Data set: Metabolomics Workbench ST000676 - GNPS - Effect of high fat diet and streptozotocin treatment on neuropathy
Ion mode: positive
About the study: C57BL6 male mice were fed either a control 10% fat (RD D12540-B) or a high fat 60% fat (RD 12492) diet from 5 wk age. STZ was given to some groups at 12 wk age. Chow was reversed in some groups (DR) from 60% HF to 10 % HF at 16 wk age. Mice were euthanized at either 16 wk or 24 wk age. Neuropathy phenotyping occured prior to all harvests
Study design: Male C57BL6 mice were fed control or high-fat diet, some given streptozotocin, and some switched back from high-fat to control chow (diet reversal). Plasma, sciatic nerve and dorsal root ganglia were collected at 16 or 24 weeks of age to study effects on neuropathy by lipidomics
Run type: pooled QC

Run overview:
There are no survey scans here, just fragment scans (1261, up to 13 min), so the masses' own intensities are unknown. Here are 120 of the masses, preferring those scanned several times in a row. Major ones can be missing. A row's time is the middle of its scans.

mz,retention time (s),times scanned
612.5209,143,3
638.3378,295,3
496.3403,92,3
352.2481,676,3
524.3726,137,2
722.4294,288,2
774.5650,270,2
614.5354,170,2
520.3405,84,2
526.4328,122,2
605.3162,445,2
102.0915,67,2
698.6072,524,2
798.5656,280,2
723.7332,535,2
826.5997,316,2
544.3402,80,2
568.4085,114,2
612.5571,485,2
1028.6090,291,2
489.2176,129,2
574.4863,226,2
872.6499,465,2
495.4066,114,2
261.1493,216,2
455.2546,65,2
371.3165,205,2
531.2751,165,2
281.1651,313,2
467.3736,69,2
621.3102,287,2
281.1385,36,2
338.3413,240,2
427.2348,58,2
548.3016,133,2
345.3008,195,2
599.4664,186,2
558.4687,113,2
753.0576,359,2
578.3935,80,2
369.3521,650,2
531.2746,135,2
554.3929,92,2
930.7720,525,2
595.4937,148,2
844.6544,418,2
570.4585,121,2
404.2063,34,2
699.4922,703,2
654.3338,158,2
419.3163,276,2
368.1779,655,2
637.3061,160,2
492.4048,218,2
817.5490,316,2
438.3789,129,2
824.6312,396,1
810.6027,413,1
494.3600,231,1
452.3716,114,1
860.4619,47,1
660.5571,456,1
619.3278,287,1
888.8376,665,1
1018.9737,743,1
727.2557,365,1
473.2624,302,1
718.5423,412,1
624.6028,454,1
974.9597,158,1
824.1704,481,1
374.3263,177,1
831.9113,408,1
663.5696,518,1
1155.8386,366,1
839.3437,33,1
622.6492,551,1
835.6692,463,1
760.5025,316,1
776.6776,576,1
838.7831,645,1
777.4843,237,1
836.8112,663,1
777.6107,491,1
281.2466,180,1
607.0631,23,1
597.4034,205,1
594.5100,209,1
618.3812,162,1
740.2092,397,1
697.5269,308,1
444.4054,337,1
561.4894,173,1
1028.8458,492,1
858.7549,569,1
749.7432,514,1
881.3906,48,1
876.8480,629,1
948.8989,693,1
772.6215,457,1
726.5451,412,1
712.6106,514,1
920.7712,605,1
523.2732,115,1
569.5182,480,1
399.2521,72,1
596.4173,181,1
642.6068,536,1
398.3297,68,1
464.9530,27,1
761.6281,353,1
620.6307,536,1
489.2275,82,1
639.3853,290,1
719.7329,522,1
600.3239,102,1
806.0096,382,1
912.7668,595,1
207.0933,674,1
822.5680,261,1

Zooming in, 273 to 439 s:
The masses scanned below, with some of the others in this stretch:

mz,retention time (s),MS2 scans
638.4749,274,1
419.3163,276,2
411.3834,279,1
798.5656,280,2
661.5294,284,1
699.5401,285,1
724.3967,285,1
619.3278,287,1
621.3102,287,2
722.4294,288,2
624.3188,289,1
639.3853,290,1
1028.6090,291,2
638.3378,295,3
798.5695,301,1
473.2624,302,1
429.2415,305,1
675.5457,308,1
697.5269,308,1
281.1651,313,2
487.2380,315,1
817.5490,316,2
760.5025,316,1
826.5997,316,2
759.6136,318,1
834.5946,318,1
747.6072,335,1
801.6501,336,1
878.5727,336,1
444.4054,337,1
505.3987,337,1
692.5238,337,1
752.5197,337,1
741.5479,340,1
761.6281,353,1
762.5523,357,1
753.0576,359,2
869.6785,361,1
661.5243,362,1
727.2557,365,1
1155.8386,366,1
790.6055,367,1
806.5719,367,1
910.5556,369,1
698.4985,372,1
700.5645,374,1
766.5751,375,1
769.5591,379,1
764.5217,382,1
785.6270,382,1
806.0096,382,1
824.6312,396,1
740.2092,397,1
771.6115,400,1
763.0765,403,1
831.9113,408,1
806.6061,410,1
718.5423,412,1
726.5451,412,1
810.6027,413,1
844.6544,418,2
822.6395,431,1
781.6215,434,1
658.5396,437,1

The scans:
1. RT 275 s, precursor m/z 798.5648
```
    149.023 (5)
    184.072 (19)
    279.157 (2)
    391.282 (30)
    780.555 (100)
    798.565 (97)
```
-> C44H81NO9P+; most likely C44H80NO9P as [M+H]+. No structure assigned. (p = 0.91). Class: Glycerophospholipids.
Annotated peaks:
  149.023 C8H5O3+
  184.072 C5H15NO4P+
  780.555 C44H79NO8P+ loss of H2O
  798.565 C44H81NO9P+ (precursor)

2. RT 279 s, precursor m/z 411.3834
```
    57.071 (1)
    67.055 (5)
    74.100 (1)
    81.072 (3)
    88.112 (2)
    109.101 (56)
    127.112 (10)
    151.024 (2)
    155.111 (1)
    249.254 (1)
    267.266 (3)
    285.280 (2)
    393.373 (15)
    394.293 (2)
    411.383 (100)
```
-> The ion is C26H51O3+. (p = 1.00). Class: Fatty Acyls.
Annotated peaks:
  67.055 C5H7+
  109.101 C8H13+
  127.112 C8H15O+
  393.373 C26H49O2+ loss of H2O
  411.383 C26H51O3+ (precursor)

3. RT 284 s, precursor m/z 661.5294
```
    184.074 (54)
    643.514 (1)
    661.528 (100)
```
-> C36H74N2O6P+; most likely C36H73N2O6P as [M+H]+. No structure assigned. (p = 0.99). Class: Sphingolipids.
Annotated peaks:
  184.074 C5H15NO4P+
  661.528 C36H74N2O6P+ (precursor)

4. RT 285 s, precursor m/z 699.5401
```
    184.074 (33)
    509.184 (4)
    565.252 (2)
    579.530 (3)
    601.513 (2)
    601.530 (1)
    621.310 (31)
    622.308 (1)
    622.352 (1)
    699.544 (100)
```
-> [M+H]+ of SM 34:3;O2, C39H75N2O6P (rule-based lipid annotation).
Annotated peaks:
  184.074 C5H15NO4P+
  699.544 C39H76N2O6P+ (precursor)

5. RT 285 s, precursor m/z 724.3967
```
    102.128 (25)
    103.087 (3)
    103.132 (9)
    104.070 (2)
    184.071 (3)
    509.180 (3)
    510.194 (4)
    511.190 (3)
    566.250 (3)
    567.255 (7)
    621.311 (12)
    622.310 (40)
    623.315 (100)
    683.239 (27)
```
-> Best formula C41H50FN7O4 as [M+H]+; not identified further.
Annotated peaks:
  102.128 C6H16N+
  510.194 C29H25FN5O3+
  623.315 C36H40FN6O3+

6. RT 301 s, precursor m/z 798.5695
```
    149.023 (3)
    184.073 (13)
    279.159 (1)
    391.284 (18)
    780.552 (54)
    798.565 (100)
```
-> C44H81NO9P+; most likely C44H80NO9P as [M+H]+. No structure assigned. (p = 0.91). Class: Glycerophospholipids.
Annotated peaks:
  149.023 C8H5O3+
  184.073 C5H15NO4P+
  391.284 C24H39O4+
  780.552 C44H79NO8P+ loss of H2O
  798.565 C44H81NO9P+ (precursor)

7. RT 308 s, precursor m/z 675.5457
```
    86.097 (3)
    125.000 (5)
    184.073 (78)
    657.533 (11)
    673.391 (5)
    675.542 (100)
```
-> [M+H]+ of SM 32:1;O2, C37H75N2O6P (rule-based lipid annotation).
Annotated peaks:
  125.000 C2H6O4P+
  184.073 C5H15NO4P+
  657.533 C37H74N2O5P+ loss of H2O
  675.542 C37H76N2O6P+ (precursor)

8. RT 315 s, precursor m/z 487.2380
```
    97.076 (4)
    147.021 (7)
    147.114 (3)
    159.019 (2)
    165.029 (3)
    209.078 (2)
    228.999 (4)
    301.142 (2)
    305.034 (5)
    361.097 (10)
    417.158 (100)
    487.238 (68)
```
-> C24H41O6P2+; most likely C24H40O6P2 as [M+H]+. No structure assigned. (p = 0.78).
Structure candidates for C24H40O6P2 [M+H]+, most likely first:
  CC(C)(C)COP1OCC2(CO1)COP(Oc1ccc(C(C)(C)C)cc1C(C)(C)C)OC2 (in silico) (20%)
  not listed (80%)
Annotated peaks:
  147.021 C5H8O3P+
  305.034 C11H15O6P2+
  361.097 C15H23O6P2+
  417.158 C19H31O6P2+ loss of C5H10
  487.238 C24H41O6P2+ (precursor)

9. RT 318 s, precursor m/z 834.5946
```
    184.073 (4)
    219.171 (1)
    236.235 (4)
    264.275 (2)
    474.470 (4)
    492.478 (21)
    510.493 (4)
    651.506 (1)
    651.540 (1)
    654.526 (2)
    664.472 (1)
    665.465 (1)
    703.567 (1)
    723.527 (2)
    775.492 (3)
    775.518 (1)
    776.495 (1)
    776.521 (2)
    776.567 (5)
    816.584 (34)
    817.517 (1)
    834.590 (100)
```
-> C44H84NO13+; most likely C44H83NO13 as [M+H]+. No structure assigned. (p = 0.97). Class: Sphingolipids.
Annotated peaks:
  474.470 C32H60NO+
  492.478 C32H62NO2+
  723.527 C38H75O12+
  816.584 C44H82NO12+ loss of H2O
  834.590 C44H84NO13+ (precursor)

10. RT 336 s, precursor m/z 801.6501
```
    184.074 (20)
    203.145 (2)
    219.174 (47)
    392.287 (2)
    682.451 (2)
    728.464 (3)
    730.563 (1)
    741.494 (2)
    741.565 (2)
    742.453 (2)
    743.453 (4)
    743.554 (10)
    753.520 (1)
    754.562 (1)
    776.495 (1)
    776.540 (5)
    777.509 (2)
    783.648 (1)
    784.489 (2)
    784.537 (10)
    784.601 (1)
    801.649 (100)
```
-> Best ion formula, uncertain: C45H90N2O7P+.
Annotated peaks:
  184.074 C5H15NO4P+
  219.174 C15H23O+
  801.649 C45H90N2O7P+ (precursor)

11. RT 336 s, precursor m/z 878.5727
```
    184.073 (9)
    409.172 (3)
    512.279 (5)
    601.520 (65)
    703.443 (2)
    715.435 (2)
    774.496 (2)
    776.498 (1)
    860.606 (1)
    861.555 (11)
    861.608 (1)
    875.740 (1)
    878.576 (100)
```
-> phosphatidylinositol; PI 36:3; C45H81O13P; [M+NH4]+.
Annotated peaks:
  601.520 C39H69O4+
  878.576 C45H85NO13P+ (precursor)

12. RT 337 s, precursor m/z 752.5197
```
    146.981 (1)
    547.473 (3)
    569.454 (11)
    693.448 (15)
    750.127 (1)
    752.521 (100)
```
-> C40H76NNaO8P+; most likely C40H76NO8P as [M+Na]+. No structure assigned. (p = 0.98). Class: Glycerophospholipids.
Annotated peaks:
  146.981 C2H5NaO4P+
  693.448 C37H67NaO8P+ loss of C3H9N
  752.521 C40H76NNaO8P+ (precursor)

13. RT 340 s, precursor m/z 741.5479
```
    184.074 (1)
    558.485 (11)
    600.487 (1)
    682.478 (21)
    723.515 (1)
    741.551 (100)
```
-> C39H79N2NaO7P+; most likely C39H79N2O7P as [M+Na]+. No structure assigned. (p = 0.96). Class: Sphingolipids.
Annotated peaks:
  558.485 C34H65NNaO3+
  682.478 C36H70NNaO7P+ loss of C3H9N
  741.551 C39H79N2NaO7P+ (precursor)

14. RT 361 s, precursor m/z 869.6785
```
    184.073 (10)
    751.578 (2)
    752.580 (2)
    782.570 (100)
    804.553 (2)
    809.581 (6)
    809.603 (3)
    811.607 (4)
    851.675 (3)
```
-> Best ion formula, uncertain: C49H94N2O8P+.
Annotated peaks:
  184.073 C5H15NO4P+
  782.570 C44H81NO8P+ loss of C5H13N

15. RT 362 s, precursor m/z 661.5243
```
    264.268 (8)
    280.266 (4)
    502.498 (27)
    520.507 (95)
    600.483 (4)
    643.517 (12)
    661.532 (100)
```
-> [M+H]+ of PE-Cer 34:1;O2, C36H73N2O6P. (p = 0.98).
Annotated peaks:
  264.268 C18H34N+
  502.498 C34H64NO+
  520.507 C34H66NO2+
  643.517 C36H72N2O5P+ loss of H2O
  661.532 C36H74N2O6P+ (precursor)

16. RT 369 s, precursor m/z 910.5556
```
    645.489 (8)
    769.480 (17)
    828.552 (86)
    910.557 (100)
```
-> Best ion formula, uncertain: C47H83NaO13P+. What was isolated is the M+1 isotope of that ion. (p = 0.52)

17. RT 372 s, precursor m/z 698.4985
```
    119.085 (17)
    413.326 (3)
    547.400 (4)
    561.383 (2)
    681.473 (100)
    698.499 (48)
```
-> Best ion formula, uncertain: C42H68NO7+. (p = 0.58).
Annotated peaks:
  119.085 C9H11+
  547.400 C33H55O6+
  681.473 C42H65O7+ loss of NH3
  698.499 C42H68NO7+ (precursor)

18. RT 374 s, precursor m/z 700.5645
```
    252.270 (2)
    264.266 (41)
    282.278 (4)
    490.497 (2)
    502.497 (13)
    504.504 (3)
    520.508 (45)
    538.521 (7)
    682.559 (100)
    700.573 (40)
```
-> Best ion formula, uncertain: C40H79NO6P+. This ion alone may not settle the call.

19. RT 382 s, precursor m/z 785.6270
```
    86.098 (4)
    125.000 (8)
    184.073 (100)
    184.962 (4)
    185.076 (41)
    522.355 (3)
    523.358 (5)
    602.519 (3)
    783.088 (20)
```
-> Best ion formula, uncertain: C45H87NO7P+.

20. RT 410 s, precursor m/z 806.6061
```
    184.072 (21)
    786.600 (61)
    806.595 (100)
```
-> Best ion formula, uncertain: C47H85NO7P+. This ion alone may not settle the call.

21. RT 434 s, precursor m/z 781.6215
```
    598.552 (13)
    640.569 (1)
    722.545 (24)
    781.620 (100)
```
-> C43H87N2NaO6P+; most likely C43H87N2O6P as [M+Na]+. No structure assigned. (p = 0.90). Class: Sphingolipids.
Annotated peaks:
  598.552 C38H73NNaO2+
  722.545 C40H78NNaO6P+ loss of C3H9N
  781.620 C43H87N2NaO6P+ (precursor)

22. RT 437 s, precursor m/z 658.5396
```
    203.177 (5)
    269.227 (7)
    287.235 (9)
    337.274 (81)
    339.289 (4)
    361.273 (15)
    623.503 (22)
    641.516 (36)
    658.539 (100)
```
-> [M+NH4]+ of DG 18:2_20:4, C41H68O5 (rule-based lipid annotation).
Annotated peaks:
  269.227 C20H29+
  337.274 C21H37O3+
  339.289 C21H39O3+
  361.273 C23H37O3+
  623.503 C41H67O4+ loss of H2O + NH3
  641.516 C41H69O5+ loss of NH3
  658.539 C41H72NO5+ (precursor)

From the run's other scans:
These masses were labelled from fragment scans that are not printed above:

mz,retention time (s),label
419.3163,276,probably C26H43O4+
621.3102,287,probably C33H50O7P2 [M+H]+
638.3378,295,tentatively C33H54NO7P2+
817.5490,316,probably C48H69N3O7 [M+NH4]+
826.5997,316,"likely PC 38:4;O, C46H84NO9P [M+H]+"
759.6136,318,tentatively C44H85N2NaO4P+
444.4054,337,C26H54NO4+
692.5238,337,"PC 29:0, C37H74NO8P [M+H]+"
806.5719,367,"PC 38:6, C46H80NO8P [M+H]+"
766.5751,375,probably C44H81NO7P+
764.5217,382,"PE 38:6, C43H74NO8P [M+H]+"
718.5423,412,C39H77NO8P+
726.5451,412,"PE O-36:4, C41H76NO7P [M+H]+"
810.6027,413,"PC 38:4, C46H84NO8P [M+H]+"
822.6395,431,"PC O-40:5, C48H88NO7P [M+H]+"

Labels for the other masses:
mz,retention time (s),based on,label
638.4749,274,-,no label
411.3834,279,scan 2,C26H51O3+
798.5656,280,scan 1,probably C44H80NO9P [M+H]+
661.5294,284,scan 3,probably C36H73N2O6P [M+H]+
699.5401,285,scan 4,"SM 34:3;O2, C39H75N2O6P [M+H]+"
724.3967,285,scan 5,probably C41H50FN7O4 [M+H]+
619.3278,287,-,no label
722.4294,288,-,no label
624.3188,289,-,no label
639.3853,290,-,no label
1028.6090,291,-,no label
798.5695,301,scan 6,probably C44H80NO9P [M+H]+
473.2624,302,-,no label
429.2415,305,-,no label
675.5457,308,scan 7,"SM 32:1;O2, C37H75N2O6P [M+H]+"
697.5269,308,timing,probably [M+Na]+ of the molecule that gives 675.5457 (SM 32:1;O2)
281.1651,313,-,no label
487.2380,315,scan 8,probably C24H40O6P2 [M+H]+
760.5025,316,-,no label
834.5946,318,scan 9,probably C44H83NO13 [M+H]+
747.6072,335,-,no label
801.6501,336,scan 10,tentatively C45H90N2O7P+
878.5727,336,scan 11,"PI 36:3, C45H81O13P [M+NH4]+"
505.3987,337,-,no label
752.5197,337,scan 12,probably C40H76NO8P [M+Na]+
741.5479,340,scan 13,probably C39H79N2O7P [M+Na]+
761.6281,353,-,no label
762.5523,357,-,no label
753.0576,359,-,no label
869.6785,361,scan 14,tentatively C49H94N2O8P+
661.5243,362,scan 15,"PE-Cer 34:1;O2, C36H73N2O6P [M+H]+"
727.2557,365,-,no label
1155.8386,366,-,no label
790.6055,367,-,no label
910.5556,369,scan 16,perhaps an isotope peak of C47H83NaO13P+
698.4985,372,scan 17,tentatively C42H68NO7+
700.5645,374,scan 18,tentatively C40H79NO6P+
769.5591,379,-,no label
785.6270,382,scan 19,perhaps an isotope peak of C45H87NO7P+
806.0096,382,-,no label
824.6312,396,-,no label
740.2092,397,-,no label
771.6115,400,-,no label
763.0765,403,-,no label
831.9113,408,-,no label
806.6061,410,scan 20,tentatively C47H85NO7P+
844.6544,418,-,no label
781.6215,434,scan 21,probably C43H87N2O6P [M+Na]+
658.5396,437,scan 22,"DG 18:2_20:4, C41H68O5 [M+NH4]+"

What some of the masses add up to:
- At 308 s, 2 masses probably come from one molecule, SM 32:1;O2 (C37H75N2O6P): 675.5457 [M+H]+ and 697.5269 [M+Na]+.